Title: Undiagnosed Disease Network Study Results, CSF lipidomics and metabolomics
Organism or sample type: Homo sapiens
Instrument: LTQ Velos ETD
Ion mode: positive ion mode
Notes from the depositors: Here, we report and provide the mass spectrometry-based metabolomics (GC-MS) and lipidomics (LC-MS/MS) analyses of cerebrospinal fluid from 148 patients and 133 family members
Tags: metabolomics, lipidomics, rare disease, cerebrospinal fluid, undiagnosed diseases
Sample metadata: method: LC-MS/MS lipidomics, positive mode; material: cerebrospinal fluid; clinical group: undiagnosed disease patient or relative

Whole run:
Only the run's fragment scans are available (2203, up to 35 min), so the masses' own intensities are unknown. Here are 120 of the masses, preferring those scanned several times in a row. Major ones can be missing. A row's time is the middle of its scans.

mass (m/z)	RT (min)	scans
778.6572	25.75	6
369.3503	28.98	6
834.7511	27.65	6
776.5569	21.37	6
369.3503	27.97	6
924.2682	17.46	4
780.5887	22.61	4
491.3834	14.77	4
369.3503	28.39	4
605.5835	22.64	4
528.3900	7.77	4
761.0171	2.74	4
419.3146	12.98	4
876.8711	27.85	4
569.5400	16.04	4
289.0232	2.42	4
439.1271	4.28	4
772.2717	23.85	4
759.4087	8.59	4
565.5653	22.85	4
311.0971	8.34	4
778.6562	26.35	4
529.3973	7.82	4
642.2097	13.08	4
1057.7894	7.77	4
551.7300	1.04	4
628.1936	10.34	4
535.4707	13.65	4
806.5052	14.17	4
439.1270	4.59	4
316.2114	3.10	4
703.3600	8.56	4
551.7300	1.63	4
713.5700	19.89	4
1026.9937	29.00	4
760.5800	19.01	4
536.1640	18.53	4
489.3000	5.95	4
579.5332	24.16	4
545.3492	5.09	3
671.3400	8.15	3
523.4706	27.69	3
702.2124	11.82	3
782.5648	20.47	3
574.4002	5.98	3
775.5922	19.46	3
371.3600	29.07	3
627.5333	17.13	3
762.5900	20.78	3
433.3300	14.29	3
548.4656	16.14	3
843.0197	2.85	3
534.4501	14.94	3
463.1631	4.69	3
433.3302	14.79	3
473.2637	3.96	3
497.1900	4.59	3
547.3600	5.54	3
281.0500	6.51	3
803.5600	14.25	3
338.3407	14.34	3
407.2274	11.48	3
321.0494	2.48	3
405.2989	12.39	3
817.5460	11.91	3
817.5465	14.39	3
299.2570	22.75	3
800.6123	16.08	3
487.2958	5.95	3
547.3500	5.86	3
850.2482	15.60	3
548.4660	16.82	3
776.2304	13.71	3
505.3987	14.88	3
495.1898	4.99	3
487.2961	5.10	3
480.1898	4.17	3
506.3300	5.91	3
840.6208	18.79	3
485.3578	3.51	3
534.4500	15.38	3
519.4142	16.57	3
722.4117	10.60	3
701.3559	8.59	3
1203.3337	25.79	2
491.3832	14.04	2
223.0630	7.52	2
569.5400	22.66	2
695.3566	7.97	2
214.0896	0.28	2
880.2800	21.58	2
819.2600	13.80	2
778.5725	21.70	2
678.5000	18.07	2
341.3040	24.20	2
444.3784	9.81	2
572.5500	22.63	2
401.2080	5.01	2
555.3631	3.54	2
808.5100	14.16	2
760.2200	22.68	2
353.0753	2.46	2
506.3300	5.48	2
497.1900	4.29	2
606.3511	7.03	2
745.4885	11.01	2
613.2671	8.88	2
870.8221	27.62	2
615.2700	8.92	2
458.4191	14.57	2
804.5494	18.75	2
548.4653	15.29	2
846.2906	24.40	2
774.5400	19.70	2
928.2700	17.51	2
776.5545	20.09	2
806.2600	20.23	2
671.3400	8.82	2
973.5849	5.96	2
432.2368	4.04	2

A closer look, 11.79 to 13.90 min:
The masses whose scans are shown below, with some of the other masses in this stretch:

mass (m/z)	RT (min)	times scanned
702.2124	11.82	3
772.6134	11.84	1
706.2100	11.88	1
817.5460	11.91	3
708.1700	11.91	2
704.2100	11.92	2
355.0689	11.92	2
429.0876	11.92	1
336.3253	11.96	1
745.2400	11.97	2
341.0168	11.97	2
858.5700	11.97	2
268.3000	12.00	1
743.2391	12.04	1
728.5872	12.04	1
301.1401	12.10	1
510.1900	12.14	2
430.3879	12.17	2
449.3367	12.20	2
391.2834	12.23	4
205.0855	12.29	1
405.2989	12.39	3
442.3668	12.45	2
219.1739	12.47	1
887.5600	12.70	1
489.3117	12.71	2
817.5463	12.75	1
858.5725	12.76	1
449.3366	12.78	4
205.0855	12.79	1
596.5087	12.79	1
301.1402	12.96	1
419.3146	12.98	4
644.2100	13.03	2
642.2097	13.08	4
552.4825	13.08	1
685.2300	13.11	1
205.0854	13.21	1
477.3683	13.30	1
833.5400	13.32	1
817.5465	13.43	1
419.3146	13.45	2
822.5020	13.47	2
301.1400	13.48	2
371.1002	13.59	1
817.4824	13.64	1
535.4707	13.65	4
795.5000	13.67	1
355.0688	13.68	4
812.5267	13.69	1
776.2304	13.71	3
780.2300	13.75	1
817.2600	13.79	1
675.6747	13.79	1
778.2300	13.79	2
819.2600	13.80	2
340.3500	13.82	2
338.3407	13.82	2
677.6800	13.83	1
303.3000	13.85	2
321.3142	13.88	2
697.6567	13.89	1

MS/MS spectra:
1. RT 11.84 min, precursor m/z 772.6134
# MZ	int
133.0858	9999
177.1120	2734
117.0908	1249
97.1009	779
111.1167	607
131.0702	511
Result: [M+NH4]+ of C40H82O12; a weak lead is CCCCCCCCCCCCCCCCCCOCCOCCOCCOCCOCCOCCOCCOCCOCCOCCOCCO or something close to it.
Fragment ions: 97.1009: C7H13+ | 111.1167: C8H15+ | 117.0908: C6H13O2+ | 131.0702: C6H11O3+ | 133.0858: C6H13O3+ | 177.1120: C8H17O4+

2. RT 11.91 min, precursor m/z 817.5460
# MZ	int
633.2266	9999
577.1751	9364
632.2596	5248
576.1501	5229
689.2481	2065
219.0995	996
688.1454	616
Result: Ion formula probably C48H73N4O7+. A better scan would help confirm this. Some main peaks are unassigned, so the spectrum may be mixed.

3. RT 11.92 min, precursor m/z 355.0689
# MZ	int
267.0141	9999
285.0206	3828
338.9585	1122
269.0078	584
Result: Reads as siloxane background ion. A better scan would help confirm this.

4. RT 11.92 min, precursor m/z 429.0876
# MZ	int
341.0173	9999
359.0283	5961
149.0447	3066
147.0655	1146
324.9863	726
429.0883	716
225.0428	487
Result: Reads as siloxane background ion.

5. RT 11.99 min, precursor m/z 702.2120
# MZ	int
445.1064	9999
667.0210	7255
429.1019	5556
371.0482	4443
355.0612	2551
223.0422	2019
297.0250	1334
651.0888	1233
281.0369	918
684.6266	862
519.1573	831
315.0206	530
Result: Reads as siloxane background ion. A better scan would help confirm this.

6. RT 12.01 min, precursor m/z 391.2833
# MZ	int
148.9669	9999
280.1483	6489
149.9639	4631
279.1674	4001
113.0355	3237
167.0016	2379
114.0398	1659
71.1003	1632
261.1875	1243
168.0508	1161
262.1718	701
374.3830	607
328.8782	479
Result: Ion formula probably C24H39O4+. A better scan would help confirm this. Some main peaks are unassigned, so the spectrum may be mixed.

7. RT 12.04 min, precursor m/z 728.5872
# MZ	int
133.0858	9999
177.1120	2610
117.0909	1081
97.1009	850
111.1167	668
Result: [M+NH4]+ of C38H78O11; a weak lead is CCCCCCCCCCCCCCCCCCOCCOCCOCCOCCOCCOCCOCCOCCOCCOCCO or something close to it.
Fragment ions: 97.1009: C7H13+ | 111.1167: C8H15+ | 117.0909: C6H13O2+

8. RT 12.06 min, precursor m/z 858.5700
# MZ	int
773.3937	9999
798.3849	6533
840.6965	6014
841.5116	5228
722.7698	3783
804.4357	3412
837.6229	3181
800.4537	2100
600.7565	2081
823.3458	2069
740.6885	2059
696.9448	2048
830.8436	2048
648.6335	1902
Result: Ion formula probably C50H76N5O7+. This ion alone may not settle the call. Some main peaks are unassigned, so the spectrum may be mixed.

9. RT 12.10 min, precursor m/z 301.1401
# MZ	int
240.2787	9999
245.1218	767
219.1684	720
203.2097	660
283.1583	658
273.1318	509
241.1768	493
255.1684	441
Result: Ion formula probably C16H22NaO4+.

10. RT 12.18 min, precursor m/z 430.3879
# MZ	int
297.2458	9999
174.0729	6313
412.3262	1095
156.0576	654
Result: Ion formula C25H52NO4+; adduct and structure open. A better scan would help confirm this. Some main peaks are unassigned, so the spectrum may be mixed.

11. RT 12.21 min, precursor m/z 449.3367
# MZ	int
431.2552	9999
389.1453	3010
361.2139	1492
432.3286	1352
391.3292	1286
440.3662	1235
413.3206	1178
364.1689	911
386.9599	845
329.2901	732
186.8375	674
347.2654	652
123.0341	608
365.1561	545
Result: Ion formula probably C26H45N2O4+. A better scan would help confirm this. Some main peaks are unassigned, so the spectrum may be mixed.

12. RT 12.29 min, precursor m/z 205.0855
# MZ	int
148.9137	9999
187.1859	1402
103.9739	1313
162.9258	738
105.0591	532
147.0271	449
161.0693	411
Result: Ion formula probably C12H13O3+. A better scan would help confirm this. Some main peaks are unassigned, so the spectrum may be mixed.

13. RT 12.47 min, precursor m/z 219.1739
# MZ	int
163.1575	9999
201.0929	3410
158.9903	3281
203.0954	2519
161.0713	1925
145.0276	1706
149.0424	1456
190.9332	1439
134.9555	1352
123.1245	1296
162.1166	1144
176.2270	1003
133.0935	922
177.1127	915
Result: Ion formula probably C15H23O+. A better scan would help confirm this. Some main peaks are unassigned, so the spectrum may be mixed.

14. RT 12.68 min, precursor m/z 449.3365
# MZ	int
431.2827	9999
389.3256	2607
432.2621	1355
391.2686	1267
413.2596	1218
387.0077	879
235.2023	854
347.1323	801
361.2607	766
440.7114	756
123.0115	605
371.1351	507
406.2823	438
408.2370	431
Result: Ion formula probably C26H45N2O4+. A better scan would help confirm this. Some main peaks are unassigned, so the spectrum may be mixed.

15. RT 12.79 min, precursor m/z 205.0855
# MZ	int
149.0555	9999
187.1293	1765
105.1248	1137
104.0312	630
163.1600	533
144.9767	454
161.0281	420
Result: Ion formula C12H13O3+; adduct and structure open. A better scan would help confirm this. Some main peaks are unassigned, so the spectrum may be mixed.

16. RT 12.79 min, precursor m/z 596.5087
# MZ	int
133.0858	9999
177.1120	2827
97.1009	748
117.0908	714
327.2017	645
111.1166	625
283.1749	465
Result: [M+NH4]+ of C32H66O8; a weak lead is CCCCCCCCCCCCCCCCCCOCCOCCOCCOCCOCCOCCOCCO or something close to it.
Fragment ions: 97.1009: C7H13+ | 111.1166: C8H15+ | 117.0908: C6H13O2+ | 283.1749: C12H27O7+ | 327.2017: C14H31O8+

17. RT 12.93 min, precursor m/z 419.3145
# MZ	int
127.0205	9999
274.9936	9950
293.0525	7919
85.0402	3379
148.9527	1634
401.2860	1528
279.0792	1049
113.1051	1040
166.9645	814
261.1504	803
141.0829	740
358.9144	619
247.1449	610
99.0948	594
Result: Ion formula C26H43O4+; adduct and structure open. A better scan would help confirm this. Some main peaks are unassigned, so the spectrum may be mixed.

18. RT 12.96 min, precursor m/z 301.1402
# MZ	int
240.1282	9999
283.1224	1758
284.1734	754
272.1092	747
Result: Ion formula C16H22NaO4+; adduct and structure open. A better scan would help confirm this.

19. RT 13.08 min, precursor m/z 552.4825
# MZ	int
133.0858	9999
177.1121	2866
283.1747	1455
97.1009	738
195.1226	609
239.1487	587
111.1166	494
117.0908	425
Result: [M+NH4]+ of C30H62O7; a weak lead is CCCCCCCCCCCCCCCCCCOCCOCCOCCOCCOCCOCCO or something close to it.
Fragment ions: 97.1009: C7H13+ | 111.1166: C8H15+ | 117.0908: C6H13O2+ | 195.1226: C8H19O5+ | 239.1487: C10H23O6+ | 283.1747: C12H27O7+

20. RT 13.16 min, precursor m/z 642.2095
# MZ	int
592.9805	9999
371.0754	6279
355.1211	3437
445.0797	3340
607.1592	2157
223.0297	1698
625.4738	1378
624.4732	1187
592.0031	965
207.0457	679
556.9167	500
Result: Reads as siloxane background ion. A better scan would help confirm this.

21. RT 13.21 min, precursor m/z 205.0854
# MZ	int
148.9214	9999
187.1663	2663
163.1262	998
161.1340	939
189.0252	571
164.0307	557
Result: Ion formula probably C12H13O3+. A better scan would help confirm this. Some main peaks are unassigned, so the spectrum may be mixed.

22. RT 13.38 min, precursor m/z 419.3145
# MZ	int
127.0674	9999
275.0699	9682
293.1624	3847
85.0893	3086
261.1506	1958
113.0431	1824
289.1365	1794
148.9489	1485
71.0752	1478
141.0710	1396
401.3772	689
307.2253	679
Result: Ion formula C26H43O4+; adduct and structure open. A better scan would help confirm this. Some main peaks are unassigned, so the spectrum may be mixed.

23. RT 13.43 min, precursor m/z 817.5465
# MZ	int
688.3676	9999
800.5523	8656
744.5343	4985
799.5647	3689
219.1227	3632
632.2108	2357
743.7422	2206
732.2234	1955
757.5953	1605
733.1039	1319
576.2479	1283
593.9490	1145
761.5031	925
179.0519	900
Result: Ion formula probably C48H73N4O7+. This ion alone may not settle the call. Some main peaks are unassigned, so the spectrum may be mixed.

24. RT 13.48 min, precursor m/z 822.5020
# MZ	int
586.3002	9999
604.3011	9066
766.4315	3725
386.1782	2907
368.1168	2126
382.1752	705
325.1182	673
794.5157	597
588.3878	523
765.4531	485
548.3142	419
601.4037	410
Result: Likely formula C48H69N3O7 ([M+Na]+, ion C48H69N3NaO7+). A better scan would help confirm this.
Fragment ions: 382.1752: C21H24N3O4+ | 386.1782: C28H22N2+• | 586.3002: C33H43N2NaO6+• | 601.4037: C43H53O2+
Structure candidates for C48H69N3O7 [M+Na]+, most likely first: 0.05 CC(C)(C)c1cc(Cn2c(=O)n(Cc3cc(C(C)(C)C)c(O)c(C(C)(C)C)c3)c(=O)n(Cc3cc(C(C)(C)C)c(O)c(C(C)(C)CO)c3)c2=O)cc(C(C)(C)C)c1O (in silico) | 0.03 CC(C)(C)c1cc(Cn2c(=O)n(Cc3cc(C(C)(C)C)c(O)c(C(C)(C)C)c3)c(=O)n(C(O)c3cc(C(C)(C)C)c(O)c(C(C)(C)C)c3)c2=O)cc(C(C)(C)C)c1O (in silico) | 0.03 CC(C)(C)c1cc(Cn2c(=O)n(Cc3cc(C(C)(C)C)c(O)c(C(C)(C)C)c3)c(=O)n(Cc3cc(C(C)(C)C)c(O)c(C(C)(C)C)c3O)c2=O)cc(C(C)(C)C)c1O (in silico) | 0.89 none of these

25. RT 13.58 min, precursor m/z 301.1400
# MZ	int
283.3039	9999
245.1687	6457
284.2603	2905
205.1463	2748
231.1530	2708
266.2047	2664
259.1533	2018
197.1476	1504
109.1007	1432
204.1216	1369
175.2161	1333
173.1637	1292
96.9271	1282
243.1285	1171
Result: Ion formula probably C16H22NaO4+. This ion alone may not settle the call.

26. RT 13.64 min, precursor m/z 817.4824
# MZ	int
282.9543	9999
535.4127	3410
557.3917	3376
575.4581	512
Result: Ion formula C40H75NaO13P+; adduct and structure open. A better scan would help confirm this.

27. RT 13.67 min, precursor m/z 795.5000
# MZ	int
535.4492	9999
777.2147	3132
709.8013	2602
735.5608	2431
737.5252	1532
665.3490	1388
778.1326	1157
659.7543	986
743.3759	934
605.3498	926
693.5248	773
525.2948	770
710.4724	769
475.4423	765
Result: Ion formula probably C40H76O13P+. This ion alone may not settle the call.

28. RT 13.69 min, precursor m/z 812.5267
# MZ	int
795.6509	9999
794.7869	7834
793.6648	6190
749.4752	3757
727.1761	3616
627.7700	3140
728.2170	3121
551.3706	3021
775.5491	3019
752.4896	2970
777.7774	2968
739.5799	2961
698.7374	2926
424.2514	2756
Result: Ion formula probably C40H79NO13P+. This ion alone may not settle the call. Some main peaks are unassigned, so the spectrum may be mixed.

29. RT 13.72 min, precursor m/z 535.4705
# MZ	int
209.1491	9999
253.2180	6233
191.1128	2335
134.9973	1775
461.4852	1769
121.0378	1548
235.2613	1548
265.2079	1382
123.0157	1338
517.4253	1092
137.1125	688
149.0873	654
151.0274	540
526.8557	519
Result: Ion formula C34H63O4+; adduct and structure open. A better scan would help confirm this.

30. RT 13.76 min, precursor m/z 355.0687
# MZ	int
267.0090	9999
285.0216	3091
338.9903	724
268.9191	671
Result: Reads as siloxane background ion. A better scan would help confirm this.

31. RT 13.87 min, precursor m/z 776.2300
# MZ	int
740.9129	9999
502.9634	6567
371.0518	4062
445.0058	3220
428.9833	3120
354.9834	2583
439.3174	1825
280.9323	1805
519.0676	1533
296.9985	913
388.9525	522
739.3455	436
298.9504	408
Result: Reads as siloxane background ion. A better scan would help confirm this.

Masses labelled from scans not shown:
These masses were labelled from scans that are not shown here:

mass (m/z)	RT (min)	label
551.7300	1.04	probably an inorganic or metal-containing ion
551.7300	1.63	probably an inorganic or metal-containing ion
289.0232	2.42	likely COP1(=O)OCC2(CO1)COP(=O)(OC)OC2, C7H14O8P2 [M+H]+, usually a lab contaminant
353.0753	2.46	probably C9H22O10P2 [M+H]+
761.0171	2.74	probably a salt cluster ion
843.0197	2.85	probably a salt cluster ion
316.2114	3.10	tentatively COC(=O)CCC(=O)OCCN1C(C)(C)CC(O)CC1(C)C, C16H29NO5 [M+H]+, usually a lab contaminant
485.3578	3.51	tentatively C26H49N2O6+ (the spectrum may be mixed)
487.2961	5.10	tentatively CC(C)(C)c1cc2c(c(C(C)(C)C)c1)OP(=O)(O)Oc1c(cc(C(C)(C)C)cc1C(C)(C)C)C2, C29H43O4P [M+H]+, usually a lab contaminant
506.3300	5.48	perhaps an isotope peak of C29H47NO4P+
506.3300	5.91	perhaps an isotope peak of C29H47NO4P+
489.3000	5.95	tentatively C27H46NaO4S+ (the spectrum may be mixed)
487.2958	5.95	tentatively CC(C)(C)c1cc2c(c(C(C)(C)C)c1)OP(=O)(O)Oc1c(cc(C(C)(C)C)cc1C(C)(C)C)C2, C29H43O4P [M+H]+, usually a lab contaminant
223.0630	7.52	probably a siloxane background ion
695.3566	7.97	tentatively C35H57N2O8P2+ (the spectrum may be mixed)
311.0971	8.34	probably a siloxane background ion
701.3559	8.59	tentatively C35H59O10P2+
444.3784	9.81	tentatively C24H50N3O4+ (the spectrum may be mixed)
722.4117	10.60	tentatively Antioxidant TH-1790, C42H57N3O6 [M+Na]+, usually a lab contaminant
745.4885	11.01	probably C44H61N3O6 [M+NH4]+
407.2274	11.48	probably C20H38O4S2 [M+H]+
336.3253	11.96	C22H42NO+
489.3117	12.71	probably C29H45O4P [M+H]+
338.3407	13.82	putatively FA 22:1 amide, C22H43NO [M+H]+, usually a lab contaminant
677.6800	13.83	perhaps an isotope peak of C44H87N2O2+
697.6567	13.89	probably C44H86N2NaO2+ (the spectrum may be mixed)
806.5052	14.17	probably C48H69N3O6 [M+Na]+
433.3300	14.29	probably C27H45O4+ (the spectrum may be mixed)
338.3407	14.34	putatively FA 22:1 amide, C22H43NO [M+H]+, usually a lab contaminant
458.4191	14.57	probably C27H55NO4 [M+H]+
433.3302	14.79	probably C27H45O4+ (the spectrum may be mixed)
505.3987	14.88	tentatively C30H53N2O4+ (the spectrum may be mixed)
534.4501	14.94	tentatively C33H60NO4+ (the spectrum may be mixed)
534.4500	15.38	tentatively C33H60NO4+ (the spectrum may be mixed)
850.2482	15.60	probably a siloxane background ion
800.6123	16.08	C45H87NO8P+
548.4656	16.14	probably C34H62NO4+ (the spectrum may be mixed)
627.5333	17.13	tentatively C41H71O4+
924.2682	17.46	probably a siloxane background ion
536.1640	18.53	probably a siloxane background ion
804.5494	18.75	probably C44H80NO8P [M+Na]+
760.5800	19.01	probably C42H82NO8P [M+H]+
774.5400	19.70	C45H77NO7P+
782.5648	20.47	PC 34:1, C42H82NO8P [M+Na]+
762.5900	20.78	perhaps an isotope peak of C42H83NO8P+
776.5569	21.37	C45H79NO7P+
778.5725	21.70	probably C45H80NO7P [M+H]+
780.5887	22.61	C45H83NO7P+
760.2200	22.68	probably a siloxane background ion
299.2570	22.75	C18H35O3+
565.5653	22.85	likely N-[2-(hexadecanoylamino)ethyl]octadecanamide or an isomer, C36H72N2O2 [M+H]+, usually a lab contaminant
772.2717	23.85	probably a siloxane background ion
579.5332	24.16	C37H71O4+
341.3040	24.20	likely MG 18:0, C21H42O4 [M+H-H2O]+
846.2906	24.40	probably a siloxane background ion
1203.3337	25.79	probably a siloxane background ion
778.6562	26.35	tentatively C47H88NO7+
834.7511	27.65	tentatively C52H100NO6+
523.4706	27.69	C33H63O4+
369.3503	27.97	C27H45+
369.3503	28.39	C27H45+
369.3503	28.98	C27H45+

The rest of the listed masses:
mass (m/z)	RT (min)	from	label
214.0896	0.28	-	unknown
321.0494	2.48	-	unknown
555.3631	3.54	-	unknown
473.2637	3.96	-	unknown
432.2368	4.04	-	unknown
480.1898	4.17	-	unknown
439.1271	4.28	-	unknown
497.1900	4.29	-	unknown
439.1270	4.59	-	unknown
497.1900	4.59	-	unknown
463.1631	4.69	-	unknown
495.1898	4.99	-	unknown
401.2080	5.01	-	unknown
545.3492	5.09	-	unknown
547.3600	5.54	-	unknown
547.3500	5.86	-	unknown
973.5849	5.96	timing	probably [2M+H]+ of the molecule that gives 487.2958 (C29H43O4P), usually a lab contaminant
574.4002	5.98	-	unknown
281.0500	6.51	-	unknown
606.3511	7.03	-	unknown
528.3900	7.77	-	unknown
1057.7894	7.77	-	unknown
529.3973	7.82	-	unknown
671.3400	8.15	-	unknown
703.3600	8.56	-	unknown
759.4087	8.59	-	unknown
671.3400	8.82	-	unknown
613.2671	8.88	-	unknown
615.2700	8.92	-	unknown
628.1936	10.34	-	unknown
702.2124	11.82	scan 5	probably a siloxane background ion
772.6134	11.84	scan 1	tentatively CCCCCCCCCCCCCCCCCCOCCOCCOCCOCCOCCOCCOCCOCCOCCOCCOCCO or an isomer, C40H82O12 [M+NH4]+, usually a lab contaminant
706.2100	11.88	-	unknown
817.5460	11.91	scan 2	tentatively C48H73N4O7+ (the spectrum may be mixed)
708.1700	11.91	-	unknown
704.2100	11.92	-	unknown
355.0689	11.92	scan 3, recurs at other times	probably a siloxane background ion (perhaps background, or a peak's tail)
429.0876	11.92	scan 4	probably a siloxane background ion
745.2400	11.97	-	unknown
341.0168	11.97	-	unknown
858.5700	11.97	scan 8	tentatively C50H76N5O7+ (the spectrum may be mixed)
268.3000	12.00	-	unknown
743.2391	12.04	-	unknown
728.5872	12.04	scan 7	tentatively CCCCCCCCCCCCCCCCCCOCCOCCOCCOCCOCCOCCOCCOCCOCCOCCO or an isomer, C38H78O11 [M+NH4]+, usually a lab contaminant
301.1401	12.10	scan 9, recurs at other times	tentatively C16H22NaO4+ (perhaps background, or a peak's tail)
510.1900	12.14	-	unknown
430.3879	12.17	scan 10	probably C25H52NO4+ (the spectrum may be mixed)
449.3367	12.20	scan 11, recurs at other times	tentatively C26H45N2O4+ (the spectrum may be mixed) (perhaps background, or a peak's tail)
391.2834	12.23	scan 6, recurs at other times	tentatively C24H39O4+ (the spectrum may be mixed) (perhaps background, or a peak's tail)
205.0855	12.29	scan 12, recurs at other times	tentatively C12H13O3+ (the spectrum may be mixed) (perhaps background, or a peak's tail)
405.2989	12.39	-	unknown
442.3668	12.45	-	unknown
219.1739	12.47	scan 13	tentatively C15H23O+ (the spectrum may be mixed)
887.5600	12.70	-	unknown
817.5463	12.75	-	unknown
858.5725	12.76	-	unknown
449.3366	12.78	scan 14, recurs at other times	tentatively C26H45N2O4+ (the spectrum may be mixed) (perhaps background, or a peak's tail)
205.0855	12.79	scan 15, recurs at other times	probably C12H13O3+ (the spectrum may be mixed) (perhaps background, or a peak's tail)
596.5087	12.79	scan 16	tentatively CCCCCCCCCCCCCCCCCCOCCOCCOCCOCCOCCOCCOCCO or an isomer, C32H66O8 [M+NH4]+, usually a lab contaminant
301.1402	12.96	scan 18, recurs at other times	probably C16H22NaO4+ (perhaps background, or a peak's tail)
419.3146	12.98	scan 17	probably C26H43O4+ (the spectrum may be mixed)
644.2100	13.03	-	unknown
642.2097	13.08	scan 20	probably a siloxane background ion
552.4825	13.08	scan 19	tentatively CCCCCCCCCCCCCCCCCCOCCOCCOCCOCCOCCOCCO or an isomer, C30H62O7 [M+NH4]+, usually a lab contaminant
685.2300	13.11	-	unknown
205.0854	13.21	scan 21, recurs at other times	tentatively C12H13O3+ (the spectrum may be mixed) (perhaps background, or a peak's tail)
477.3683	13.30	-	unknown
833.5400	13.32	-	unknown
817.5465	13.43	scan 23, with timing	probably [M+NH4]+ of the molecule that gives 822.5020 (C48H69N3O7)
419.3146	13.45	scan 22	probably C26H43O4+ (the spectrum may be mixed)
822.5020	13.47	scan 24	probably C48H69N3O7 [M+Na]+
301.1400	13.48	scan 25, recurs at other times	tentatively C16H22NaO4+ (perhaps background, or a peak's tail)
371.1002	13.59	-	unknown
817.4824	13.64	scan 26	probably C40H75NaO13P+
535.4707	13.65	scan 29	probably C34H63O4+
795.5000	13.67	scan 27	tentatively C40H76O13P+
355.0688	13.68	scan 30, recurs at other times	probably a siloxane background ion (perhaps background, or a peak's tail)
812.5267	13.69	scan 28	tentatively C40H79NO13P+ (the spectrum may be mixed)
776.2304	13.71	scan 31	probably a siloxane background ion
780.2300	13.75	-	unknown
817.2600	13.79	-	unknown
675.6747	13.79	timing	probably [2M+H]+ of the molecule that gives 338.3407 (putatively FA 22:1 amide), usually a lab contaminant
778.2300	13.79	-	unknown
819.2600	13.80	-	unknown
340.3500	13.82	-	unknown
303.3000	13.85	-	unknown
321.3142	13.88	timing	probably [M+H-NH3]+ of the molecule that gives 338.3407 (putatively FA 22:1 amide), usually a lab contaminant
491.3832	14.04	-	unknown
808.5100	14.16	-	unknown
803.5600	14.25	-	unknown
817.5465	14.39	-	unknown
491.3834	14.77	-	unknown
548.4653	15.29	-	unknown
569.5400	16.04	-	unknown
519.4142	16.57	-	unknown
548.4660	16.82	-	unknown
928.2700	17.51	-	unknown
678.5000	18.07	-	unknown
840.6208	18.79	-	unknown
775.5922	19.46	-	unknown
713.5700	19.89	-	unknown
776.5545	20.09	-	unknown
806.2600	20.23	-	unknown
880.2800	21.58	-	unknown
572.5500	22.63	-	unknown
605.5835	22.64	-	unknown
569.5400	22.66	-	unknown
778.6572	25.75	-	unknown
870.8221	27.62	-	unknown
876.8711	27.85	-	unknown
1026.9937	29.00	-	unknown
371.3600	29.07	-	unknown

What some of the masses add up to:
- At 5.95 min, 2 masses probably come from one molecule, tentatively CC(C)(C)c1cc2c(c(C(C)(C)C)c1)OP(=O)(O)Oc1c(cc(C(C)(C)C)cc1C(C)(C)C)C2 (C29H43O4P), usually a lab contaminant: 487.2958 [M+H]+ and 973.5849 [2M+H]+.
- At 13.47 min, 2 masses probably come from one molecule, C48H69N3O7: 822.5020 [M+Na]+ and 817.5465 [M+NH4]+.
- At 13.82 min, 3 masses probably come from one molecule, putatively FA 22:1 amide (C22H43NO), usually a lab contaminant: 338.3407 [M+H]+, 675.6747 [2M+H]+ and 321.3142 [M+H-NH3]+.